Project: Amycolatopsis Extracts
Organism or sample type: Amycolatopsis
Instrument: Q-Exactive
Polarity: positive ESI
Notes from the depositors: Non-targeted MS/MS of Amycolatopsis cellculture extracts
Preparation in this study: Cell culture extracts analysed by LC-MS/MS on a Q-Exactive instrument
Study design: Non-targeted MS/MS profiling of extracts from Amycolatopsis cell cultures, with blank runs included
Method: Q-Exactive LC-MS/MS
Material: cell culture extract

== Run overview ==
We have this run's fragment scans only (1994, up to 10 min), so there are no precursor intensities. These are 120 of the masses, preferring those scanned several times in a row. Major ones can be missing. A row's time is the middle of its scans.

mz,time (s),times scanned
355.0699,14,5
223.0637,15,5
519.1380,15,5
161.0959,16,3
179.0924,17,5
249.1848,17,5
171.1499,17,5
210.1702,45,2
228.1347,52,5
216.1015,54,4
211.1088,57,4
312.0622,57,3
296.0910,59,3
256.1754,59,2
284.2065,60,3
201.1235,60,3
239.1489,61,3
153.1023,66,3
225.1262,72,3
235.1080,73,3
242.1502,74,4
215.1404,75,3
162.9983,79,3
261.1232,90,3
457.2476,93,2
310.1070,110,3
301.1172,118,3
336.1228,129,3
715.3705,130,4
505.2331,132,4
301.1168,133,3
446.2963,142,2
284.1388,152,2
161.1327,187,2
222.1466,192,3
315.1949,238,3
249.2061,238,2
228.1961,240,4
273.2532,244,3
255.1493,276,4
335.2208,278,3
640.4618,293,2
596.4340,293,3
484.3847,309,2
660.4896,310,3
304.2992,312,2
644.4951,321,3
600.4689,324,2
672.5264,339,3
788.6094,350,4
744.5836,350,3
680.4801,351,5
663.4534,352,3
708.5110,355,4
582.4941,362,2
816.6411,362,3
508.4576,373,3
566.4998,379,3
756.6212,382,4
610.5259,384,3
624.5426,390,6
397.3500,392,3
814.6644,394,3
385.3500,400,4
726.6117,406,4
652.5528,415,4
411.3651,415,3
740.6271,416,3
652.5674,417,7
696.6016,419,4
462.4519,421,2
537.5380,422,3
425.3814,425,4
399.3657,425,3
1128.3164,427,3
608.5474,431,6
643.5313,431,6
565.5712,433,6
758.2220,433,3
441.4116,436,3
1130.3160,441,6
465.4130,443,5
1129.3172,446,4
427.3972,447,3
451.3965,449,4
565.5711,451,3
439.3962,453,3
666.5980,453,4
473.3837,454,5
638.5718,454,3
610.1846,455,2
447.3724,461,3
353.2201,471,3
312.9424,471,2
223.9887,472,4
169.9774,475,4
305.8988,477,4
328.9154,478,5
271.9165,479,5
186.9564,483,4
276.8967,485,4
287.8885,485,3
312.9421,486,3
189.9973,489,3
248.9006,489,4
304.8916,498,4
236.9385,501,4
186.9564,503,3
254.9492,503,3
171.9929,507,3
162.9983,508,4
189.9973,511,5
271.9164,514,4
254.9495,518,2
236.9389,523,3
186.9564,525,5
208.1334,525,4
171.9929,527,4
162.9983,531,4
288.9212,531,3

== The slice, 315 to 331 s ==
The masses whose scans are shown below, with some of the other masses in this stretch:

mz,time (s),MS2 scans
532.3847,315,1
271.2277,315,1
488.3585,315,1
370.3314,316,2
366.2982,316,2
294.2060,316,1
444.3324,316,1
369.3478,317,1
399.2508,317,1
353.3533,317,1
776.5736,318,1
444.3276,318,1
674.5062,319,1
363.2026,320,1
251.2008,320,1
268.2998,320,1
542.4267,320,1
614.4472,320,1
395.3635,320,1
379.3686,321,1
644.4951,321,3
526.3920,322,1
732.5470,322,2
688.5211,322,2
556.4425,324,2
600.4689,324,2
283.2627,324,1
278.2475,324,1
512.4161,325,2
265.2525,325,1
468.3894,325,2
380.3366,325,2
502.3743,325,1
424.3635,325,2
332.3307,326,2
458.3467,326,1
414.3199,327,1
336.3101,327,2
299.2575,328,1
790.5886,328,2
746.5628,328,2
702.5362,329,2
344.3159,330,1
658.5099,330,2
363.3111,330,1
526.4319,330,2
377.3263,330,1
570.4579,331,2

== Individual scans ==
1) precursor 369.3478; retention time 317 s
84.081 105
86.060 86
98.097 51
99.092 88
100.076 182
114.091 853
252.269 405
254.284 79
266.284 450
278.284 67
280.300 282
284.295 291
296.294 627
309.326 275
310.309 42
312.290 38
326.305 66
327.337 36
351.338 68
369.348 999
Peaks explained: 296.294 C19H38NO+, 284.295 C18H38NO+, 280.300 C19H38N+, 266.284 C18H36N+, 252.269 C17H34N+, 114.091 C6H12NO+. Composition C22H45N2O2+; not identified further.

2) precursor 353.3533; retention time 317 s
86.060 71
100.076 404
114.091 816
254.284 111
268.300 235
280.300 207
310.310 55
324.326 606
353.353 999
Fragments: 324.326 C21H42NO+, 268.300 C18H38N+, 114.091 C6H12NO+, 100.076 C5H10NO+. C22H45N2O+; most likely C22H44N2O as [M+H]+. No structure assigned.

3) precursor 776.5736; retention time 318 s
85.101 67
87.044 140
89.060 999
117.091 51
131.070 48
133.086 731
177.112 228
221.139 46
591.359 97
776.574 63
Best ion formula, uncertain: C38H82NO14+.
Candidates for C38H78O14 [M+NH4]+, with the chance of each: CCCCCCCCCCCCOCCOCCOCCOCCOCCOCCOCCOCCOCCOCCOCCOCCOCCO 42% | not listed 58%

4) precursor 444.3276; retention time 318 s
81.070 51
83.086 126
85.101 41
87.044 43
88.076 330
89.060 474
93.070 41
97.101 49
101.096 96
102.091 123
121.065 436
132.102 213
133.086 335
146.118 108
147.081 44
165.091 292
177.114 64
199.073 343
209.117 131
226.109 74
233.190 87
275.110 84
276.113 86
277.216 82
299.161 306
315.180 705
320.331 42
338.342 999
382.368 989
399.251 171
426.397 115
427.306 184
Fragments with one fitting formula: 89.060 C4H9O2+, 88.076 C4H10NO+, 83.086 C6H11+, 81.070 C6H9+. Possible markers: 89.060 (polyethylene glycol unit).

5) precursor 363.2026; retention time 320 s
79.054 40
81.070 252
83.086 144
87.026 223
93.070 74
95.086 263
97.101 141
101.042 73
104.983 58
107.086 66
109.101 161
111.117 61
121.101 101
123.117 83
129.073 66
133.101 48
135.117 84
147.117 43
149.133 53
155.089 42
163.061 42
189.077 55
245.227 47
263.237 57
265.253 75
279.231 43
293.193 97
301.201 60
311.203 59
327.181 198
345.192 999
Mass differences fit H2O to 345.192, 2 H2O to 327.181. Tentative formulas, best first: C17H31O8+, score 0.54; C18H27N4O4+, score 0.40. The first would be C17H30O8 as [M+H]+. Under C17H31O8+: peaks explained: 345.192 C17H29O7+, 95.086 C7H11+, 81.070 C6H9+.

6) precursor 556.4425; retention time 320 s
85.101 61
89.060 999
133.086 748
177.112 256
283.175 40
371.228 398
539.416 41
Likely Octaethylene glycol monododecyl ether, CCCCCCCCCCCCOCCOCCOCCOCCOCCOCCOCCOCCO or a close isomer (C28H58O9, [M+NH4]+). Likely class: Organooxygen compounds.

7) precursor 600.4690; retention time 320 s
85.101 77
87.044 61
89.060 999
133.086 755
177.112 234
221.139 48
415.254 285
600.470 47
Likely Polidocanol, CCCCCCCCCCCCOCCOCCOCCOCCOCCOCCOCCOCCOCCO or a close isomer (C30H62O10, [M+NH4]+).

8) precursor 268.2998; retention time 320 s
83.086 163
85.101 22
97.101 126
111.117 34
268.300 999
Assigned product ions: 111.117 C8H15+, 97.101 C7H13+, 83.086 C6H11+. Composition C18H38N+; not identified further.

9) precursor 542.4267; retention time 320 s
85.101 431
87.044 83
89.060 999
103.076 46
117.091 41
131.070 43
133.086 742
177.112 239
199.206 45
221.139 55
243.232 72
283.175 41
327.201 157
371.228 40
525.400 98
Assigned product ions: 177.112 C8H17O4+, 133.086 C6H13O3+, 89.060 C4H9O2+, 85.101 C6H13+. Level 3: related to the [M+NH4]+ ion of Polidocanol, CCCCCCCCCCCCOCCOCCOCCOCCOCCOCCOCCOCCOCCO, with -C3H6O (-58.0419 Da). 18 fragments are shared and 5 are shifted. Formula C27H56O9, [M+NH4]+. The formula is firmer than the structure.

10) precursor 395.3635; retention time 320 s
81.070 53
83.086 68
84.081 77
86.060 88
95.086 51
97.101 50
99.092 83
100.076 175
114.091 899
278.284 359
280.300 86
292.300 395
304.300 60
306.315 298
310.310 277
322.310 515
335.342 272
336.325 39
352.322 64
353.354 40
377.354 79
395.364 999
Composition C24H47N2O2+; not identified further.

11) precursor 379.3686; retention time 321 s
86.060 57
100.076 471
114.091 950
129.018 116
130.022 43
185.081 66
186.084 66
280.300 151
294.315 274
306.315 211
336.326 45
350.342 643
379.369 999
Fragments: 350.342 C23H44NO+, 114.091 C6H12NO+, 100.076 C5H10NO+. C24H47N2O+; most likely C24H46N2O as [M+H]+. No structure assigned.

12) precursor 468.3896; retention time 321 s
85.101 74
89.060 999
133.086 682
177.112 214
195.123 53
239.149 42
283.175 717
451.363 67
Assigned ions: 283.175 C12H27O7+, 85.101 C6H13+. C24H54NO7+; most likely C24H50O7 as [M+NH4]+. No structure assigned. Likely class: Organooxygen compounds.
Candidates for C24H50O7 [M+NH4]+, with the chance of each: Hexaethylene glycol monododecyl ether, CCCCCCCCCCCCOCCOCCOCCOCCOCCOCCO 38% | CCCCCCCCCCC(C)OCCOCCOCCOCCOCCOCCO (in silico) 5% | not listed 57%

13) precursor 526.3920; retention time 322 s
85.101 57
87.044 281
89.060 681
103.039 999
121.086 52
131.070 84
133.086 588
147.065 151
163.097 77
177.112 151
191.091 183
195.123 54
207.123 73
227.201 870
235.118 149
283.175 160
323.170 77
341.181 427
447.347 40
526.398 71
Fragments: 227.201 C14H27O2+, 103.039 C4H7O3+, 89.060 C4H9O2+. C26H56NO9+; most likely C26H52O9 as [M+NH4]+. No structure assigned. Likely class: Carboxylic acids and derivatives.
Candidates for C26H52O9 [M+NH4]+, with the chance of each: CCCCCCCCCCCCOC(=O)COCCOCCOCCOCCOCCOCCO (in silico) 12% | not listed 88%

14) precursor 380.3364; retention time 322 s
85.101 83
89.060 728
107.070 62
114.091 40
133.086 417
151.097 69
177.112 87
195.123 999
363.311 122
Mass differences fit NH3 to 363.311. Tentatively 3,6,9,12-Tetraoxatetracosan-1-ol, CCCCCCCCCCCCOCCOCCOCCOCCO or a related isomer (C20H42O5, [M+NH4]+).

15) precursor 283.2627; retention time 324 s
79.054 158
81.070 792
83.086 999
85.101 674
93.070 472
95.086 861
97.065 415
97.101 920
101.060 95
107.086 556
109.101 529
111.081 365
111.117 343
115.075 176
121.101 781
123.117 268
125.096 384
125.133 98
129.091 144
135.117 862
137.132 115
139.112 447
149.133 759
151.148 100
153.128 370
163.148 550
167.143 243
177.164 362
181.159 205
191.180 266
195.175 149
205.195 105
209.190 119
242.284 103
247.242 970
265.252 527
Composition C18H35O2+; not identified further.

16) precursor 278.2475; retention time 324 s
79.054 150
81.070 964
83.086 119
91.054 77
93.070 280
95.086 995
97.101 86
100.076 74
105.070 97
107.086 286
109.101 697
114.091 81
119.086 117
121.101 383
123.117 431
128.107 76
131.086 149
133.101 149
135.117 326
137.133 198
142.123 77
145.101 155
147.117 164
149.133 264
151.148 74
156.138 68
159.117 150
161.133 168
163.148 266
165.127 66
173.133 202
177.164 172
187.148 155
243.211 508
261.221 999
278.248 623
Composition C18H32NO+; not identified further.

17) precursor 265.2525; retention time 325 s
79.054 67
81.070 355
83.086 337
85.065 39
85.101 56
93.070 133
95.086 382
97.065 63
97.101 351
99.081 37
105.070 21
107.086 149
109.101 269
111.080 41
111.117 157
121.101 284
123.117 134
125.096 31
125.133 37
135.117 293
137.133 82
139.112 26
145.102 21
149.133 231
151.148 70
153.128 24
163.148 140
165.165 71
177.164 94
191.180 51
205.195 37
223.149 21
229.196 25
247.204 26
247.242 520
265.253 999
Composition C18H33O+; not identified further.

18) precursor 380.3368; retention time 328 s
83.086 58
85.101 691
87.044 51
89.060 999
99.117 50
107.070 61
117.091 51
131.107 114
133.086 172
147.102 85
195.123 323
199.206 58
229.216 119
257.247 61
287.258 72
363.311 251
3,6,9,12-Tetraoxatetracosan-1-ol, CCCCCCCCCCCCOCCOCCOCCOCCO or a close isomer (C20H42O5, [M+NH4]+). Likely class: Organooxygen compounds.
Candidates for C20H42O5 [M+NH4]+, with the chance of each: 3,6,9,12-Tetraoxatetracosan-1-ol, CCCCCCCCCCCCOCCOCCOCCOCCO 32% | CCCCCCCCCCOCCOCCOCC(C)OCC(C)O (in silico) 7% | not listed 61%

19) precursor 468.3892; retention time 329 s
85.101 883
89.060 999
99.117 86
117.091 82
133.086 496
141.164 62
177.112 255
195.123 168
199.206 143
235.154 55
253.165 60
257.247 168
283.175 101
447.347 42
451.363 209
C24H54NO7+; most likely C24H50O7 as [M+NH4]+. No structure assigned. Likely class: Organooxygen compounds.
Candidates for C24H50O7 [M+NH4]+, with the chance of each: CCCCCCCCCCOCC(C)OCC(C)OCCOCCOCCOCCO (in silico) 15% | not listed 85%

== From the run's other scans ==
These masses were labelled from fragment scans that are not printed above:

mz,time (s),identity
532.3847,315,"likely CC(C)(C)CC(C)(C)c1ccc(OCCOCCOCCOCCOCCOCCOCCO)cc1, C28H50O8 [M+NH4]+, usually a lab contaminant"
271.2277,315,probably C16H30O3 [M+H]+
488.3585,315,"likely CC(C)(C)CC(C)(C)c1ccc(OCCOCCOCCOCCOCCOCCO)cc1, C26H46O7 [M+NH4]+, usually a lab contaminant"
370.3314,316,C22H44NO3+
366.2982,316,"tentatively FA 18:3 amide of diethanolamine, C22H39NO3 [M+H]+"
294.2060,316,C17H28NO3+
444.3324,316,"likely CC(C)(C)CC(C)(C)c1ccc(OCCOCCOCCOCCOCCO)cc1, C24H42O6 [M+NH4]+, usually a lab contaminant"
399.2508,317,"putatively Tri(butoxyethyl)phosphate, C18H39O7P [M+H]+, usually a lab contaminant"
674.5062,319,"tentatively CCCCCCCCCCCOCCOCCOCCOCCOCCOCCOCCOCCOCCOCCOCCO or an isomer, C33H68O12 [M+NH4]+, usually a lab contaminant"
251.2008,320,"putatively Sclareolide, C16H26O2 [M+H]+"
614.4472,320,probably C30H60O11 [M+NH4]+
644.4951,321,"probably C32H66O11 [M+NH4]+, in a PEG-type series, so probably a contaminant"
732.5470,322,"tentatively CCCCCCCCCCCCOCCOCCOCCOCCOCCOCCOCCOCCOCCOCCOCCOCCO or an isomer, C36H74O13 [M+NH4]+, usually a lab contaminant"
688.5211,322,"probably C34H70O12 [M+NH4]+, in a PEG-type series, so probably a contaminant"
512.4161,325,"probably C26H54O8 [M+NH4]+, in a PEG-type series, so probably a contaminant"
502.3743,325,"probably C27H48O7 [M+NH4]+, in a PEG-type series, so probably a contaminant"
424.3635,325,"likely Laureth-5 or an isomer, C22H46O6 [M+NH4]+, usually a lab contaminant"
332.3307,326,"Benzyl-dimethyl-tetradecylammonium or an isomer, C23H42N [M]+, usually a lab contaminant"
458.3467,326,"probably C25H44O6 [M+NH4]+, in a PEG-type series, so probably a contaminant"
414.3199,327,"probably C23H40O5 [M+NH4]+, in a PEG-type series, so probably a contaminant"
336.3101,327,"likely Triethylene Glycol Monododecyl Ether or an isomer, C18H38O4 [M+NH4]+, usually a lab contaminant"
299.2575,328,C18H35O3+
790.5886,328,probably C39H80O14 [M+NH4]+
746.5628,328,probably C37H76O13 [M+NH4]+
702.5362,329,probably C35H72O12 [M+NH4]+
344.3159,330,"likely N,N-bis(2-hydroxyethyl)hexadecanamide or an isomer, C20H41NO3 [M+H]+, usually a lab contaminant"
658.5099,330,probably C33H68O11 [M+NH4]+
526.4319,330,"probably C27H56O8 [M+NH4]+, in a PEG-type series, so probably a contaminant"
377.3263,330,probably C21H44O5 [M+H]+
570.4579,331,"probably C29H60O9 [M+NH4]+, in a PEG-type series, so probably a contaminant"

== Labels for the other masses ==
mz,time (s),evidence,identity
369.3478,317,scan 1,C22H45N2O2+
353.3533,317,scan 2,probably C22H44N2O [M+H]+
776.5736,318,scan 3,"tentatively C38H82NO14+, in a PEG-type series, so probably a contaminant"
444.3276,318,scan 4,unknown
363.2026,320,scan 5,unknown
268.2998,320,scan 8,C18H38N+
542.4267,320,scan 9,probably C27H56O9 [M+NH4]+
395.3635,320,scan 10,C24H47N2O2+
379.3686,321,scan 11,probably C24H46N2O [M+H]+
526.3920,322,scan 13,probably C26H52O9 [M+NH4]+
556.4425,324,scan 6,"likely Octaethylene glycol monododecyl ether or an isomer, C28H58O9 [M+NH4]+, usually a lab contaminant"
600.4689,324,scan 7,"likely Polidocanol or an isomer, C30H62O10 [M+NH4]+, usually a lab contaminant"
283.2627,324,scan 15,C18H35O2+
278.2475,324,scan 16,C18H32NO+
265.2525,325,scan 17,C18H33O+
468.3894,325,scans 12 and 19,"probably C24H50O7 [M+NH4]+, in a PEG-type series, so probably a contaminant"
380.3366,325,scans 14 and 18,"3,6,9,12-Tetraoxatetracosan-1-ol or an isomer, C20H42O5 [M+NH4]+, usually a lab contaminant"
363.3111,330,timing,"probably [M+H]+ of the molecule that gives 380.3366 (3,6,9,12-Tetraoxatetracosan-1-ol or an isomer), usually a lab contaminant"

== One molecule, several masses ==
- At 325 s, 2 masses probably come from one molecule, 3,6,9,12-Tetraoxatetracosan-1-ol or an isomer (C20H42O5), usually a lab contaminant: 380.3366 [M+NH4]+ and 363.3111 [M+H]+.